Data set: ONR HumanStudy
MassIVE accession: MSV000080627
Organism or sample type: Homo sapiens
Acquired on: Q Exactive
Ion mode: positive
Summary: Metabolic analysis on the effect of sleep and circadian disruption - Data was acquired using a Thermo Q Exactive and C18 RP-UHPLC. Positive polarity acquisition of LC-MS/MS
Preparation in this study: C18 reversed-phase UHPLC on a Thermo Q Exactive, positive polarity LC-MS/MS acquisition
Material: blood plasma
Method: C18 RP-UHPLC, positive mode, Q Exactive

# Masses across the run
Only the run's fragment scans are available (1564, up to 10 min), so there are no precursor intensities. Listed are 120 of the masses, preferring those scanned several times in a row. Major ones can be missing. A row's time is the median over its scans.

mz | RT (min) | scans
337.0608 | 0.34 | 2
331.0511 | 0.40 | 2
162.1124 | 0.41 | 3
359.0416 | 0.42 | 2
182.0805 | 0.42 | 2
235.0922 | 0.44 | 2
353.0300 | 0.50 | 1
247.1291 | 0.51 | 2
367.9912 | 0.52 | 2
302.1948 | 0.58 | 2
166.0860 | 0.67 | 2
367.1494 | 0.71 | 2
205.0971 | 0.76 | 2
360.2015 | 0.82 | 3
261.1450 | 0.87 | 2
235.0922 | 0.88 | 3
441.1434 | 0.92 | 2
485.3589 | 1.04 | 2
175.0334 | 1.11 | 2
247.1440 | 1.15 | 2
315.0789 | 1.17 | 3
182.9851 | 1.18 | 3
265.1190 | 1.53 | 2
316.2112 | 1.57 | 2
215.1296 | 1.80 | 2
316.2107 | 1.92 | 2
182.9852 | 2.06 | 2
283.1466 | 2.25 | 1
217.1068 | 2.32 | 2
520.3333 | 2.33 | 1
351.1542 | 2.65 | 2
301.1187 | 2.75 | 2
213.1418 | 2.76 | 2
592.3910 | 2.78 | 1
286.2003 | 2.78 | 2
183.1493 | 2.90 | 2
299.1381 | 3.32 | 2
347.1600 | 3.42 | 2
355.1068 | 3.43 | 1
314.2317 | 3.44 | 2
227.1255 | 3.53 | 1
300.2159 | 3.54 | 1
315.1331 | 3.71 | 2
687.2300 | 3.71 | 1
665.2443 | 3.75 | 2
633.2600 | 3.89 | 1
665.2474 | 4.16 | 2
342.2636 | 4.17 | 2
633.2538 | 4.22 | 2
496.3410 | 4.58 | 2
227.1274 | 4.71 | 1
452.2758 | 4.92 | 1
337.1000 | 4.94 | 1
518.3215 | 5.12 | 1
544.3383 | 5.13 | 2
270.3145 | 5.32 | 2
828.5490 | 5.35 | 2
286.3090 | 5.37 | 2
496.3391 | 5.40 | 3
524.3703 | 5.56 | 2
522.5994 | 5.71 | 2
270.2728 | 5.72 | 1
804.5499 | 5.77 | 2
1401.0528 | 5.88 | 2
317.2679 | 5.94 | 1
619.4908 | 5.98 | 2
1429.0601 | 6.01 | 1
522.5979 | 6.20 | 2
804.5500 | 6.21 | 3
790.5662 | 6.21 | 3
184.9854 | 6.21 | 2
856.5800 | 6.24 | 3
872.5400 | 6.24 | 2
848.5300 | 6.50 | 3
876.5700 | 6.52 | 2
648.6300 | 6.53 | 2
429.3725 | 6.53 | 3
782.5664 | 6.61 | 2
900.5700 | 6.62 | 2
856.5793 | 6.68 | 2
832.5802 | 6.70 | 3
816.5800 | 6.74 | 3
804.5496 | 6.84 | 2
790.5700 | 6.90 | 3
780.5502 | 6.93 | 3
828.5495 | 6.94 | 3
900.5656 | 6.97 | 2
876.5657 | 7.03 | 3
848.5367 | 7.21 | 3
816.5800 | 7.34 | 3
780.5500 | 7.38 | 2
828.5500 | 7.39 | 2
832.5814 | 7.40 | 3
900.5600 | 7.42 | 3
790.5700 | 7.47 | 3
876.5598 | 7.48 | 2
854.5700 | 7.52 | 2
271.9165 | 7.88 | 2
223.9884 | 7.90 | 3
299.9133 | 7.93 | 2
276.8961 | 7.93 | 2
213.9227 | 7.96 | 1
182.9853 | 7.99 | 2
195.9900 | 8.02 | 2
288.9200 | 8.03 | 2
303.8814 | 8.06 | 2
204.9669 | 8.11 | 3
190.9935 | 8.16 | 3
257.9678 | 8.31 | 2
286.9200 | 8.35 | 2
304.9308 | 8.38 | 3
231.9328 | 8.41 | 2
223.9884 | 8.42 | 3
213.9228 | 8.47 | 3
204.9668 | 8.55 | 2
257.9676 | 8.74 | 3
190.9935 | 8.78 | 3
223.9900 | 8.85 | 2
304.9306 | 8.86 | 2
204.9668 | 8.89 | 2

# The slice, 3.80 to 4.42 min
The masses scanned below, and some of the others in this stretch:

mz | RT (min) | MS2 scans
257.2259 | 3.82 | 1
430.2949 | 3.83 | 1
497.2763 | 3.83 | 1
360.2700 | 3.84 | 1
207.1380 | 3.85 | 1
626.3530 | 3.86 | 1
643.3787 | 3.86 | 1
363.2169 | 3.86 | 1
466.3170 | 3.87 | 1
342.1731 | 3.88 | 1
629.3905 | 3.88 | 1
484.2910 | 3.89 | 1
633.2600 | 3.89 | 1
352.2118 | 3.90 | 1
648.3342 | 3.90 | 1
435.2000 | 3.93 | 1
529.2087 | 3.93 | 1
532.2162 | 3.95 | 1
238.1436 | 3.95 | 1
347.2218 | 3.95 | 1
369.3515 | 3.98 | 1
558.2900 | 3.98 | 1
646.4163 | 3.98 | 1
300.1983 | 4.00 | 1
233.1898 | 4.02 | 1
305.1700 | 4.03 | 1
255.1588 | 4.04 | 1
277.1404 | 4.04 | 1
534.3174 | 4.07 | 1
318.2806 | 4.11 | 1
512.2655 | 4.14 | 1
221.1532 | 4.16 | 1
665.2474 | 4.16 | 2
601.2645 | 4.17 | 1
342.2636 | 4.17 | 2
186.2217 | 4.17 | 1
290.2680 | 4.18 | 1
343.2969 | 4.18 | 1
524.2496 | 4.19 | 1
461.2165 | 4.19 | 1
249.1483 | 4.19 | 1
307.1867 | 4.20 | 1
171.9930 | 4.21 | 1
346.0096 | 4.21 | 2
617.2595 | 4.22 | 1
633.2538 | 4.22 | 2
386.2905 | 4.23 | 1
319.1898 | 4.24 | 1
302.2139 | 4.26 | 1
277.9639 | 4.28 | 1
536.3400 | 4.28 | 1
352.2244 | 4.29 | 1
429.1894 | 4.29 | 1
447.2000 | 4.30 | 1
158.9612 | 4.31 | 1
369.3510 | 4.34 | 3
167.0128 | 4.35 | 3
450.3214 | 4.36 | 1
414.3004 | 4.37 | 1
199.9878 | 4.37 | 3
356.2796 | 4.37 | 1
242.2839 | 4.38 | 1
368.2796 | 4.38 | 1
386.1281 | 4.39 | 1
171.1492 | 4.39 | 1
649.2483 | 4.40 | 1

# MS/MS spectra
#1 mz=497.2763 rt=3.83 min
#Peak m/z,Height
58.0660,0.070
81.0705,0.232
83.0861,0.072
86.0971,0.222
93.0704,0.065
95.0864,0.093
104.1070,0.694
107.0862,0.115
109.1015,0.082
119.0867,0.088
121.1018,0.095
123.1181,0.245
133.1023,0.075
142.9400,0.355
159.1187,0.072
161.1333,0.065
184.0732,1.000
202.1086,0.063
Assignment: Low-mass fragments fit 161.1333 C12H17+, 121.1018 C9H13+, 109.1015 C8H13+, 107.0862 C8H11+, 104.1070 C5H14NO+, 95.0864 C7H11+, 93.0704 C7H9+, 86.0971 C5H12N+, 83.0861 C6H11+, 81.0705 C6H9+, 58.0660 C3H8N+. Commonly read as 104.1070 (choline), though other structures fit.

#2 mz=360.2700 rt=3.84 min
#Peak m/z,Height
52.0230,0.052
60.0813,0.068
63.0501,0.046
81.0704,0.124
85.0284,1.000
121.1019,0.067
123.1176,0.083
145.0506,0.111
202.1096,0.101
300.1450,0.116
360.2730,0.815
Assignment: Low-mass fragments fit 123.1176 C9H15+, 121.1019 C9H13+, 85.0284 C4H5O2+, 81.0704 C6H9+, 60.0813 C3H10N+. Commonly read as 85.0284 (the acylcarnitine marker), though other structures fit.

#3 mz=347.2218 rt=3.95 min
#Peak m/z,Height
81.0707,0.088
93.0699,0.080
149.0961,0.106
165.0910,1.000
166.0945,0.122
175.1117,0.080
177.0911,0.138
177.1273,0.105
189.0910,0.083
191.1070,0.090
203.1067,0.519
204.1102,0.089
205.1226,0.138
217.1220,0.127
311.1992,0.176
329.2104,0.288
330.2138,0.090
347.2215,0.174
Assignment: Ion formula C21H31O4+; adduct and structure open.
Assigned peaks:
- 347.2215 C21H31O4+ precursor
- 329.2104 C21H29O3+ (loss of H2O)
- 311.1992 C21H27O2+ (loss of 2 H2O)
- 217.1220 C14H17O2+ (loss of C7H14O2)
- 205.1226 C13H17O2+ (loss of C8H14O2)
- 203.1067 C13H15O2+ (loss of C8H16O2)
- 191.1070 C12H15O2+ (loss of C9H16O2)
- 189.0910 C12H13O2+ (loss of C9H18O2)
- 177.1273 C12H17O+ (loss of C9H14O3)
- 177.0911 C11H13O2+ (loss of C10H18O2)
- 175.1117 C12H15O+ (loss of C9H16O3)
- 165.0910 C10H13O2+ (loss of C11H18O2)
- 149.0961 C10H13O+ (loss of C11H18O3)
- 93.0699 C7H9+
- 81.0707 C6H9+

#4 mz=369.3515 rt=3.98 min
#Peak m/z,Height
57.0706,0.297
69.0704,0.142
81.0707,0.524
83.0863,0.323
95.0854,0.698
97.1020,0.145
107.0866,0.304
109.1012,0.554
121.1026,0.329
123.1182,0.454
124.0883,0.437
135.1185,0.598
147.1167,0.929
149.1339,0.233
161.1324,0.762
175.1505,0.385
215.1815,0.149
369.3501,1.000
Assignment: Ion formula C27H45+; adduct and structure open. Likely class: Steroids and steroid derivatives.
Assigned peaks:
- 369.3501 C27H45+ precursor
- 161.1324 C12H17+
- 147.1167 C11H15+
- 109.1012 C8H13+
- 97.1020 C7H13+
- 95.0854 C7H11+
- 83.0863 C6H11+
- 81.0707 C6H9+
- 69.0704 C5H9+
- 57.0706 C4H9+

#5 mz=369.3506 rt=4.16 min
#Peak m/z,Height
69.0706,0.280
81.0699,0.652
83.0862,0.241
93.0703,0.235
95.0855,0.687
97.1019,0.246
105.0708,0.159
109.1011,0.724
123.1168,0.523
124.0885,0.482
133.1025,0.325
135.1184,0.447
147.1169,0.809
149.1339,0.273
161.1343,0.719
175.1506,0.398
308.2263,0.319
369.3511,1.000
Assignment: Ion formula C27H45+; adduct and structure open. Likely class: Steroids and steroid derivatives.
Possible structures (probability):
- Cholestan-3-One, CC(C)CCCC(C)C1CCC2C3CCC4CC(=O)CCC4(C)C3CCC12C as [M+H-H2O]+, p=0.18
- 5-beta-cholestan-3-beta,6-beta-diol, CC(C)CCCC(C)C1CCC2C3CC(O)C4CC(O)CCC4(C)C3CCC12C as [M+H-2H2O]+, p=0.07
- 5beta-cholestane-3alpha,7alpha-diol, CC(C)CCCC(C)C1CCC2C3C(O)CC4CC(O)CCC4(C)C3CCC12C as [M+H-2H2O]+, p=0.06
- 5alpha-Hydroxycholesterol, CC(C)CCCC(C)C1CCC2C3CCC4(O)CC(O)CCC4(C)C3CCC12C as [M+H-2H2O]+, p=0.06
- CC(C)CCCC(C)C1CCC2C3CCC4CC(O)CC(O)C4(C)C3CCC12C as [M+H-2H2O]+, p=0.05
- none of these, p=0.58
Assigned peaks:
- 369.3511 C27H45+ precursor
- 147.1169 C11H15+
- 123.1168 C9H15+
- 109.1011 C8H13+
- 105.0708 C8H9+
- 97.1019 C7H13+
- 95.0855 C7H11+
- 93.0703 C7H9+
- 83.0862 C6H11+
- 81.0699 C6H9+
- 69.0706 C5H9+

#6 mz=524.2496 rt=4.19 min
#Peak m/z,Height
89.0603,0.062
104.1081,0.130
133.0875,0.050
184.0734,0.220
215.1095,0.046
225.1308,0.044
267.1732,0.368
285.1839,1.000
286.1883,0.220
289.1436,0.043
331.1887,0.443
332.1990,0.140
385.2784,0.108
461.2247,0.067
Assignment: Ion C26H38NO10+, likely [M+NH4]+ of C26H34O10; structure open.
Assigned peaks:
- 332.1990 C23H26NO+
- 331.1887 C20H27O4+ (loss of C6H11NO6)
- 289.1436 C17H21O4+
- 285.1839 C19H25O2+
- 267.1732 C19H23O+
- 89.0603 C4H9O2+

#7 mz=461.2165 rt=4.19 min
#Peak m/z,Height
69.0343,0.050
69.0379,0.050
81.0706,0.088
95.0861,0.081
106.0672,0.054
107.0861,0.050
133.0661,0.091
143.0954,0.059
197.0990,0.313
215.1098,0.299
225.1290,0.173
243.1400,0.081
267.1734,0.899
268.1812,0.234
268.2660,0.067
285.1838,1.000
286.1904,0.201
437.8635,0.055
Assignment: Losses from the precursor: C6H8O6 to 285.1838. Low-mass fragments fit 95.0861 C7H11+, 81.0706 C6H9+, 69.0343 C4H5O+.

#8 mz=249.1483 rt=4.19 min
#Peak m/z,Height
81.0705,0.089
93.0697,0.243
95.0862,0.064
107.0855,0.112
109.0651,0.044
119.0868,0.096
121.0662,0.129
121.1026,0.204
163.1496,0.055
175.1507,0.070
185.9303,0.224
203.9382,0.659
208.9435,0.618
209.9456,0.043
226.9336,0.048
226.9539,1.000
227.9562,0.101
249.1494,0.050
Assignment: Ion formula C15H21O3+; adduct and structure open. This scan alone may not settle the call. Some main peaks are unassigned, so the spectrum may be mixed.

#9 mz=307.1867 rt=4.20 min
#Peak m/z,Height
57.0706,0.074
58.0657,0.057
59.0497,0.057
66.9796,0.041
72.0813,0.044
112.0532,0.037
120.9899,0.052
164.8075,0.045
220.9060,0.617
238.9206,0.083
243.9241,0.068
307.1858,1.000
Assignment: Low-mass fragments fit 72.0813 C4H10N+, 59.0497 C3H7O+, 58.0657 C3H8N+, 57.0706 C4H9+.

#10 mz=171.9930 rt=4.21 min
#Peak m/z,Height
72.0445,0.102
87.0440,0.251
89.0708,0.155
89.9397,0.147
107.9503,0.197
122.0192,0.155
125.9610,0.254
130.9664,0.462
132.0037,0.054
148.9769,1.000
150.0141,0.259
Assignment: Likely inorganic or metal-containing ion.

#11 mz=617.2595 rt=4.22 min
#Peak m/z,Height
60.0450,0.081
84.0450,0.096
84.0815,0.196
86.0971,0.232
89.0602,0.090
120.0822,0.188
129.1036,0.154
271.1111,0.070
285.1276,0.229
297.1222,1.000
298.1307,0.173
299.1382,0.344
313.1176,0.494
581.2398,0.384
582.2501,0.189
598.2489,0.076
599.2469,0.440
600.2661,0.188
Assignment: Losses from the precursor: H2O to 599.2469, 2 H2O to 581.2398. Candidate ion formulas, none certain: C32H40F2N2O6P+, score 0.88; C33H37N4O8+, score 0.12. If right, neutral C32H39F2N2O6P, [M+H]+. If C32H40F2N2O6P+: peaks explained: 599.2469 C32H38F2N2O5P+, 581.2398 C32H36F2N2O4P+, 120.0822 C5H11FNO+, 86.0971 C5H12N+, 84.0815 C5H10N+, 84.0450 C4H6NO+, 60.0450 C2H6NO+.

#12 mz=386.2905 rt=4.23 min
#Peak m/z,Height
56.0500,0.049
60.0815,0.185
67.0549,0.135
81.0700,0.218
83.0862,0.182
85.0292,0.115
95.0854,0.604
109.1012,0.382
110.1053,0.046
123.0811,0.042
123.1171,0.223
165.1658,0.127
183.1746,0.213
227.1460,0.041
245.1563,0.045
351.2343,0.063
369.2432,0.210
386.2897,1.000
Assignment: Ion C21H40NO5+, likely [M+H]+ of C21H39NO5; structure open.
Assigned peaks:
- 386.2897 C21H40NO5+ precursor
- 183.1746 C12H23O+
- 123.1171 C9H15+
- 123.0811 C8H11O+
- 109.1012 C8H13+
- 95.0854 C7H11+
- 85.0292 C4H5O2+
- 83.0862 C6H11+
- 81.0700 C6H9+
- 67.0549 C5H7+
- 60.0815 C3H10N+
- 56.0500 C3H6N+

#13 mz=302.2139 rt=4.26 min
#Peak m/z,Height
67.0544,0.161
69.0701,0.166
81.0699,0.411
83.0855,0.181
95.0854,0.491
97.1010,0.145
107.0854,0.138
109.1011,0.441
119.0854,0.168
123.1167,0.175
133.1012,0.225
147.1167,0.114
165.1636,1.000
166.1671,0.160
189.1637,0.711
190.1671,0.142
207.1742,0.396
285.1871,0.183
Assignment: Best ion formula, uncertain: C16H32NO2S+.
Assigned peaks:
- 285.1871 C16H29O2S+ (loss of NH3)
- 207.1742 C14H23O+
- 189.1637 C14H21+
- 165.1636 C12H21+ (loss of C4H11NO2S)
- 147.1167 C11H15+
- 133.1012 C10H13+
- 123.1167 C9H15+ (loss of C7H17NO2S)
- 119.0854 C9H11+
- 109.1011 C8H13+ (loss of C8H19NO2S)
- 107.0854 C8H11+
- 97.1010 C7H13+
- 95.0854 C7H11+
- 83.0855 C6H11+
- 81.0699 C6H9+
- 69.0701 C5H9+
- 67.0544 C5H7+

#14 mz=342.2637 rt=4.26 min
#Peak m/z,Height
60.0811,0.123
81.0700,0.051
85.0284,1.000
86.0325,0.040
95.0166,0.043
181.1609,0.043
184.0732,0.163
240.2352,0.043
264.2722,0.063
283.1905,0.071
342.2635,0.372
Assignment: acylcarnitine; CAR 12:1; C19H35NO4; [M+H]+. Double-bond position and branching are not determined.
Assigned peaks:
- 342.2635 C19H36NO4+ precursor
- 283.1905 C16H27O4+ (loss of C3H9N)
- 85.0284 C4H5O2+
- 81.0700 C6H9+
- 60.0811 C3H10N+

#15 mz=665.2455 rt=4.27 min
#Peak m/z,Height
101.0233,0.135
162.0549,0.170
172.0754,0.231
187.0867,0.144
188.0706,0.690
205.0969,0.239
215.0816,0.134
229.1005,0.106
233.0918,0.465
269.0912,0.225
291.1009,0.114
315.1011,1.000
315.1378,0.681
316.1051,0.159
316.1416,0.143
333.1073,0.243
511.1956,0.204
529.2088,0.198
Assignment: Low-mass fragments fit 101.0233 C4H5O3+.

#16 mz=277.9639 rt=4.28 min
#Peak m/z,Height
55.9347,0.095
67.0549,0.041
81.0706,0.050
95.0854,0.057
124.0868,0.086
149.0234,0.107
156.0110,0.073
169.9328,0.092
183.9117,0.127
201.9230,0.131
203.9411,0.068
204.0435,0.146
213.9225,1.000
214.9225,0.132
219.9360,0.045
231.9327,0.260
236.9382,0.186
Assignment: Likely inorganic or metal-containing ion.

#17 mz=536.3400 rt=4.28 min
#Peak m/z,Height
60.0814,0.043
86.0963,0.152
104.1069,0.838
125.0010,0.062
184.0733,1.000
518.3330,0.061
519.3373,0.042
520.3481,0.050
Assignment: Low-mass fragments fit 104.1069 C5H14NO+, 86.0963 C5H12N+. Commonly read as 104.1069 (choline), though other structures fit.

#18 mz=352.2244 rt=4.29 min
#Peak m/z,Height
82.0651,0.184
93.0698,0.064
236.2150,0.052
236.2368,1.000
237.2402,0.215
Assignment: Ion formula C16H35NO5P+; adduct and structure open.

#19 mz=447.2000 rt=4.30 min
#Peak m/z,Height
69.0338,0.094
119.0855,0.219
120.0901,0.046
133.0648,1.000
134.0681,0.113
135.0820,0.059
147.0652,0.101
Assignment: Ion C24H31O8+, likely [M+H]+ of C24H30O8; structure open. Likely class: Benzene and substituted derivatives.
Assigned peaks:
- 147.0652 C6H11O4+
- 133.0648 C9H9O+
- 119.0855 C9H11+
- 69.0338 C4H5O+

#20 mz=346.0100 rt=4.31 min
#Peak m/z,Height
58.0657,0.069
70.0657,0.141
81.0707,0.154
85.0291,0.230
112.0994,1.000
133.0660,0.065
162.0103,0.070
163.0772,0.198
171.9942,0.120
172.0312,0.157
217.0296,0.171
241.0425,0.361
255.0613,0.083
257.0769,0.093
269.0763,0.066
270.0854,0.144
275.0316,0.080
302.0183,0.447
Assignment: Likely iron adduct ion: FeC10H14N2O8+. This scan alone may not settle the call.

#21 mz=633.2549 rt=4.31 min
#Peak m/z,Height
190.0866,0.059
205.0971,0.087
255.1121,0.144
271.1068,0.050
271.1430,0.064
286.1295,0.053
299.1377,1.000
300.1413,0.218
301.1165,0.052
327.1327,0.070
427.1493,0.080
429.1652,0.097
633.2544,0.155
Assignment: Best ion formula, uncertain: C33H37N4O9+.
Assigned peaks:
- 633.2544 C33H37N4O9+ precursor
- 429.1652 C22H25N2O7+
- 427.1493 C22H23N2O7+
- 327.1327 C18H19N2O4+
- 301.1165 C16H17N2O4+
- 299.1377 C17H19N2O3+
- 286.1295 C13H20NO6+
- 271.1430 C16H19N2O2+
- 271.1068 C15H15N2O3+
- 255.1121 C15H15N2O2+
- 205.0971 C11H13N2O2+
- 190.0866 C11H12NO2+

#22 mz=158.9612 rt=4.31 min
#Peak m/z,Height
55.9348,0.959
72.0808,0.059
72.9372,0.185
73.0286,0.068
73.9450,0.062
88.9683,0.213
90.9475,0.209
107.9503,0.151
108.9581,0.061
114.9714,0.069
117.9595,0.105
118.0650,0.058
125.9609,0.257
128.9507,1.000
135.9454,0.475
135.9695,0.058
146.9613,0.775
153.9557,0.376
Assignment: Likely inorganic or metal-containing ion.

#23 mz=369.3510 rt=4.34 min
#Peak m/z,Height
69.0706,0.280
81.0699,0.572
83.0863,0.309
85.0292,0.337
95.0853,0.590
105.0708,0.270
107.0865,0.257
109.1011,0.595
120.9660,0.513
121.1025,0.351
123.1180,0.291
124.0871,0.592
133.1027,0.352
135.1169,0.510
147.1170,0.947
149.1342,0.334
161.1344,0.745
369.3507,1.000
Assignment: Ion formula C27H45+; adduct and structure open. Likely class: Steroids and steroid derivatives.
Possible structures (probability):
- Cholestan-3-One, CC(C)CCCC(C)C1CCC2C3CCC4CC(=O)CCC4(C)C3CCC12C as [M+H-H2O]+, p=0.18
- 5-beta-cholestan-3-beta,6-beta-diol, CC(C)CCCC(C)C1CCC2C3CC(O)C4CC(O)CCC4(C)C3CCC12C as [M+H-2H2O]+, p=0.07
- 5beta-cholestane-3alpha,7alpha-diol, CC(C)CCCC(C)C1CCC2C3C(O)CC4CC(O)CCC4(C)C3CCC12C as [M+H-2H2O]+, p=0.06
- 5alpha-Hydroxycholesterol, CC(C)CCCC(C)C1CCC2C3CCC4(O)CC(O)CCC4(C)C3CCC12C as [M+H-2H2O]+, p=0.06
- CC(C)CCCC(C)C1CCC2C3CCC4CC(O)CC(O)C4(C)C3CCC12C as [M+H-2H2O]+, p=0.05
- none of these, p=0.58
Assigned peaks:
- 369.3507 C27H45+ precursor
- 147.1170 C11H15+
- 135.1169 C10H15+
- 109.1011 C8H13+
- 107.0865 C8H11+
- 105.0708 C8H9+
- 95.0853 C7H11+
- 83.0863 C6H11+
- 81.0699 C6H9+
- 69.0706 C5H9+

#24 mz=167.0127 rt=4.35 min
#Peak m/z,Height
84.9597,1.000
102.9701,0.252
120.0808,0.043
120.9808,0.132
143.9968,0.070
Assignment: Likely inorganic or metal-containing ion.

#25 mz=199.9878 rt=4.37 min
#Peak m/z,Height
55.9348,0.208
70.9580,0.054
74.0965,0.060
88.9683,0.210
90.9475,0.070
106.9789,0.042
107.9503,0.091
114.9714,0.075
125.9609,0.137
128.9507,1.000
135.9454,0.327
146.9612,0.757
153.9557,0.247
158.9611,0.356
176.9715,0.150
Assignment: Likely inorganic or metal-containing ion.

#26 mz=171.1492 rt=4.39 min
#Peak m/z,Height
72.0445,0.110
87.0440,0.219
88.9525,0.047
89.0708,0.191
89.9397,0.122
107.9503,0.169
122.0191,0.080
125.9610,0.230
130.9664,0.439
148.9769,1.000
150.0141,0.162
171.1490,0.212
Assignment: Best ion formula, uncertain: C9H19N2O+. Some main peaks are unassigned, so the spectrum may be mixed.

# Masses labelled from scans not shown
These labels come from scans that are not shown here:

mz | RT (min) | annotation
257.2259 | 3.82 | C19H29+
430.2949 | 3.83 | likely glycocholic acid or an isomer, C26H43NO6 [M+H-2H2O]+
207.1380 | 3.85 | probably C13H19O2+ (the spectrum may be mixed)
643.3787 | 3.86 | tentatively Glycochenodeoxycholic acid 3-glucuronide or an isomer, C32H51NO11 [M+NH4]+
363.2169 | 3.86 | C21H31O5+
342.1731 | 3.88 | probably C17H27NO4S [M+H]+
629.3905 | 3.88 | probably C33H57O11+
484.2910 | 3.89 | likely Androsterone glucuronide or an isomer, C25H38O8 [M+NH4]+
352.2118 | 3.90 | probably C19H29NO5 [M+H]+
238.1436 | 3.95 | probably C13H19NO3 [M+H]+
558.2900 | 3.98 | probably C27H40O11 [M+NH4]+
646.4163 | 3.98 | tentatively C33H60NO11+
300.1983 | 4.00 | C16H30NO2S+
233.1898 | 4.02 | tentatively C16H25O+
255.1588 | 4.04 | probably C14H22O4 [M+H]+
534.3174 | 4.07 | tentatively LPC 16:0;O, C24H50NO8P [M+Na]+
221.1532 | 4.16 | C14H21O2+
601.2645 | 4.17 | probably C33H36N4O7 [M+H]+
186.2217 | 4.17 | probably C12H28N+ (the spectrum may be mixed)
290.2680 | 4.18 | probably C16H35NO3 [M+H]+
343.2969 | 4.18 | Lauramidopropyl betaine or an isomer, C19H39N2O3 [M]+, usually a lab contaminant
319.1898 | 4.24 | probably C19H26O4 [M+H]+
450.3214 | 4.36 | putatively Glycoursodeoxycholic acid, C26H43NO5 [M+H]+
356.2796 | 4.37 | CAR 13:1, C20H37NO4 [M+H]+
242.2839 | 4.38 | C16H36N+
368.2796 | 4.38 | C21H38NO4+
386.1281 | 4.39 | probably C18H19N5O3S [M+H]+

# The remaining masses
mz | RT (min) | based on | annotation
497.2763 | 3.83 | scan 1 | unassigned
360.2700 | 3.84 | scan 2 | unassigned
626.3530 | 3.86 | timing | probably [M+H]+ of the molecule that gives 643.3787 (tentatively Glycochenodeoxycholic acid 3-glucuronide or an isomer)
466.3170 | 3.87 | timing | probably [M+H]+ of the molecule that gives 430.2949 (likely glycocholic acid or an isomer)
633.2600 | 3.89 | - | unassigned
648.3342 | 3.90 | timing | probably [M+Na]+ of the molecule that gives 643.3787 (tentatively Glycochenodeoxycholic acid 3-glucuronide or an isomer)
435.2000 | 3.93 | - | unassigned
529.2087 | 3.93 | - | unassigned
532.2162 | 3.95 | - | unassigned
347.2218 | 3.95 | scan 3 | C21H31O4+
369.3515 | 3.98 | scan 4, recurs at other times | C27H45+ (perhaps background, or a peak's tail)
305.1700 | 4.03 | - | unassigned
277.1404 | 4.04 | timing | probably [M+Na]+ of the molecule that gives 255.1588 (C14H22O4)
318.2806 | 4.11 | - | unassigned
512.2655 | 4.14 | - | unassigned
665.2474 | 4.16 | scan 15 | unassigned
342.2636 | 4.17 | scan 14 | CAR 12:1, C19H35NO4 [M+H]+
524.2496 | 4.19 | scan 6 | probably C26H34O10 [M+NH4]+
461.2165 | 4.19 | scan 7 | unassigned
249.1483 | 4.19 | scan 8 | probably C15H21O3+ (the spectrum may be mixed)
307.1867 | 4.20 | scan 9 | unassigned
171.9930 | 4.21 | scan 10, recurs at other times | probably an inorganic or metal-containing ion (perhaps background, or a peak's tail)
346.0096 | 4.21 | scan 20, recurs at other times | probably an iron adduct ion (perhaps background, or a peak's tail)
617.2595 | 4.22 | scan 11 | unassigned
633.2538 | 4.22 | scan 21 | tentatively C33H37N4O9+
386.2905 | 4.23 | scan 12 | probably C21H39NO5 [M+H]+
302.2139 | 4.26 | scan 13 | tentatively C16H32NO2S+
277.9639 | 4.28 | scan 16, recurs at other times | probably an inorganic or metal-containing ion (perhaps background, or a peak's tail)
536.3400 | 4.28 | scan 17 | unassigned
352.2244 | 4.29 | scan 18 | probably C16H35NO5P+
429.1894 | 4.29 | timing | probably [M+H-H2O]+ of the molecule that gives 447.2000 (C24H30O8)
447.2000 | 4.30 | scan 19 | probably C24H30O8 [M+H]+
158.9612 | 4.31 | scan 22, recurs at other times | probably an inorganic or metal-containing ion (perhaps background, or a peak's tail)
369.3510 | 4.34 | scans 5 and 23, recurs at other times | C27H45+ (perhaps background, or a peak's tail)
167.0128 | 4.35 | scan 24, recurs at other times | probably an inorganic or metal-containing ion (perhaps background, or a peak's tail)
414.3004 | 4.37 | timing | probably [M+H-2H2O]+ of the molecule that gives 450.3214 (putatively Glycoursodeoxycholic acid)
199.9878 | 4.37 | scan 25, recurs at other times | probably an inorganic or metal-containing ion (perhaps background, or a peak's tail)
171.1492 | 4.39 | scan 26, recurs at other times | tentatively C9H19N2O+ (the spectrum may be mixed) (perhaps background, or a peak's tail)
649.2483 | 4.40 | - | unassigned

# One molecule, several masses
- At 3.83 min, 2 masses probably come from one molecule, likely glycocholic acid or an isomer (C26H43NO6): 430.2949 [M+H-2H2O]+ and 466.3170 [M+H]+.
- At 3.86 min, 3 masses probably come from one molecule, tentatively Glycochenodeoxycholic acid 3-glucuronide or an isomer (C32H51NO11): 643.3787 [M+NH4]+, 626.3530 [M+H]+ and 648.3342 [M+Na]+.
- At 4.04 min, 2 masses probably come from one molecule, C14H22O4: 255.1588 [M+H]+ and 277.1404 [M+Na]+.
- At 4.30 min, 2 masses probably come from one molecule, C24H30O8: 447.2000 [M+H]+ and 429.1894 [M+H-H2O]+.
- At 4.36 min, 2 masses probably come from one molecule, putatively Glycoursodeoxycholic acid (C26H43NO5): 450.3214 [M+H]+ and 414.3004 [M+H-2H2O]+.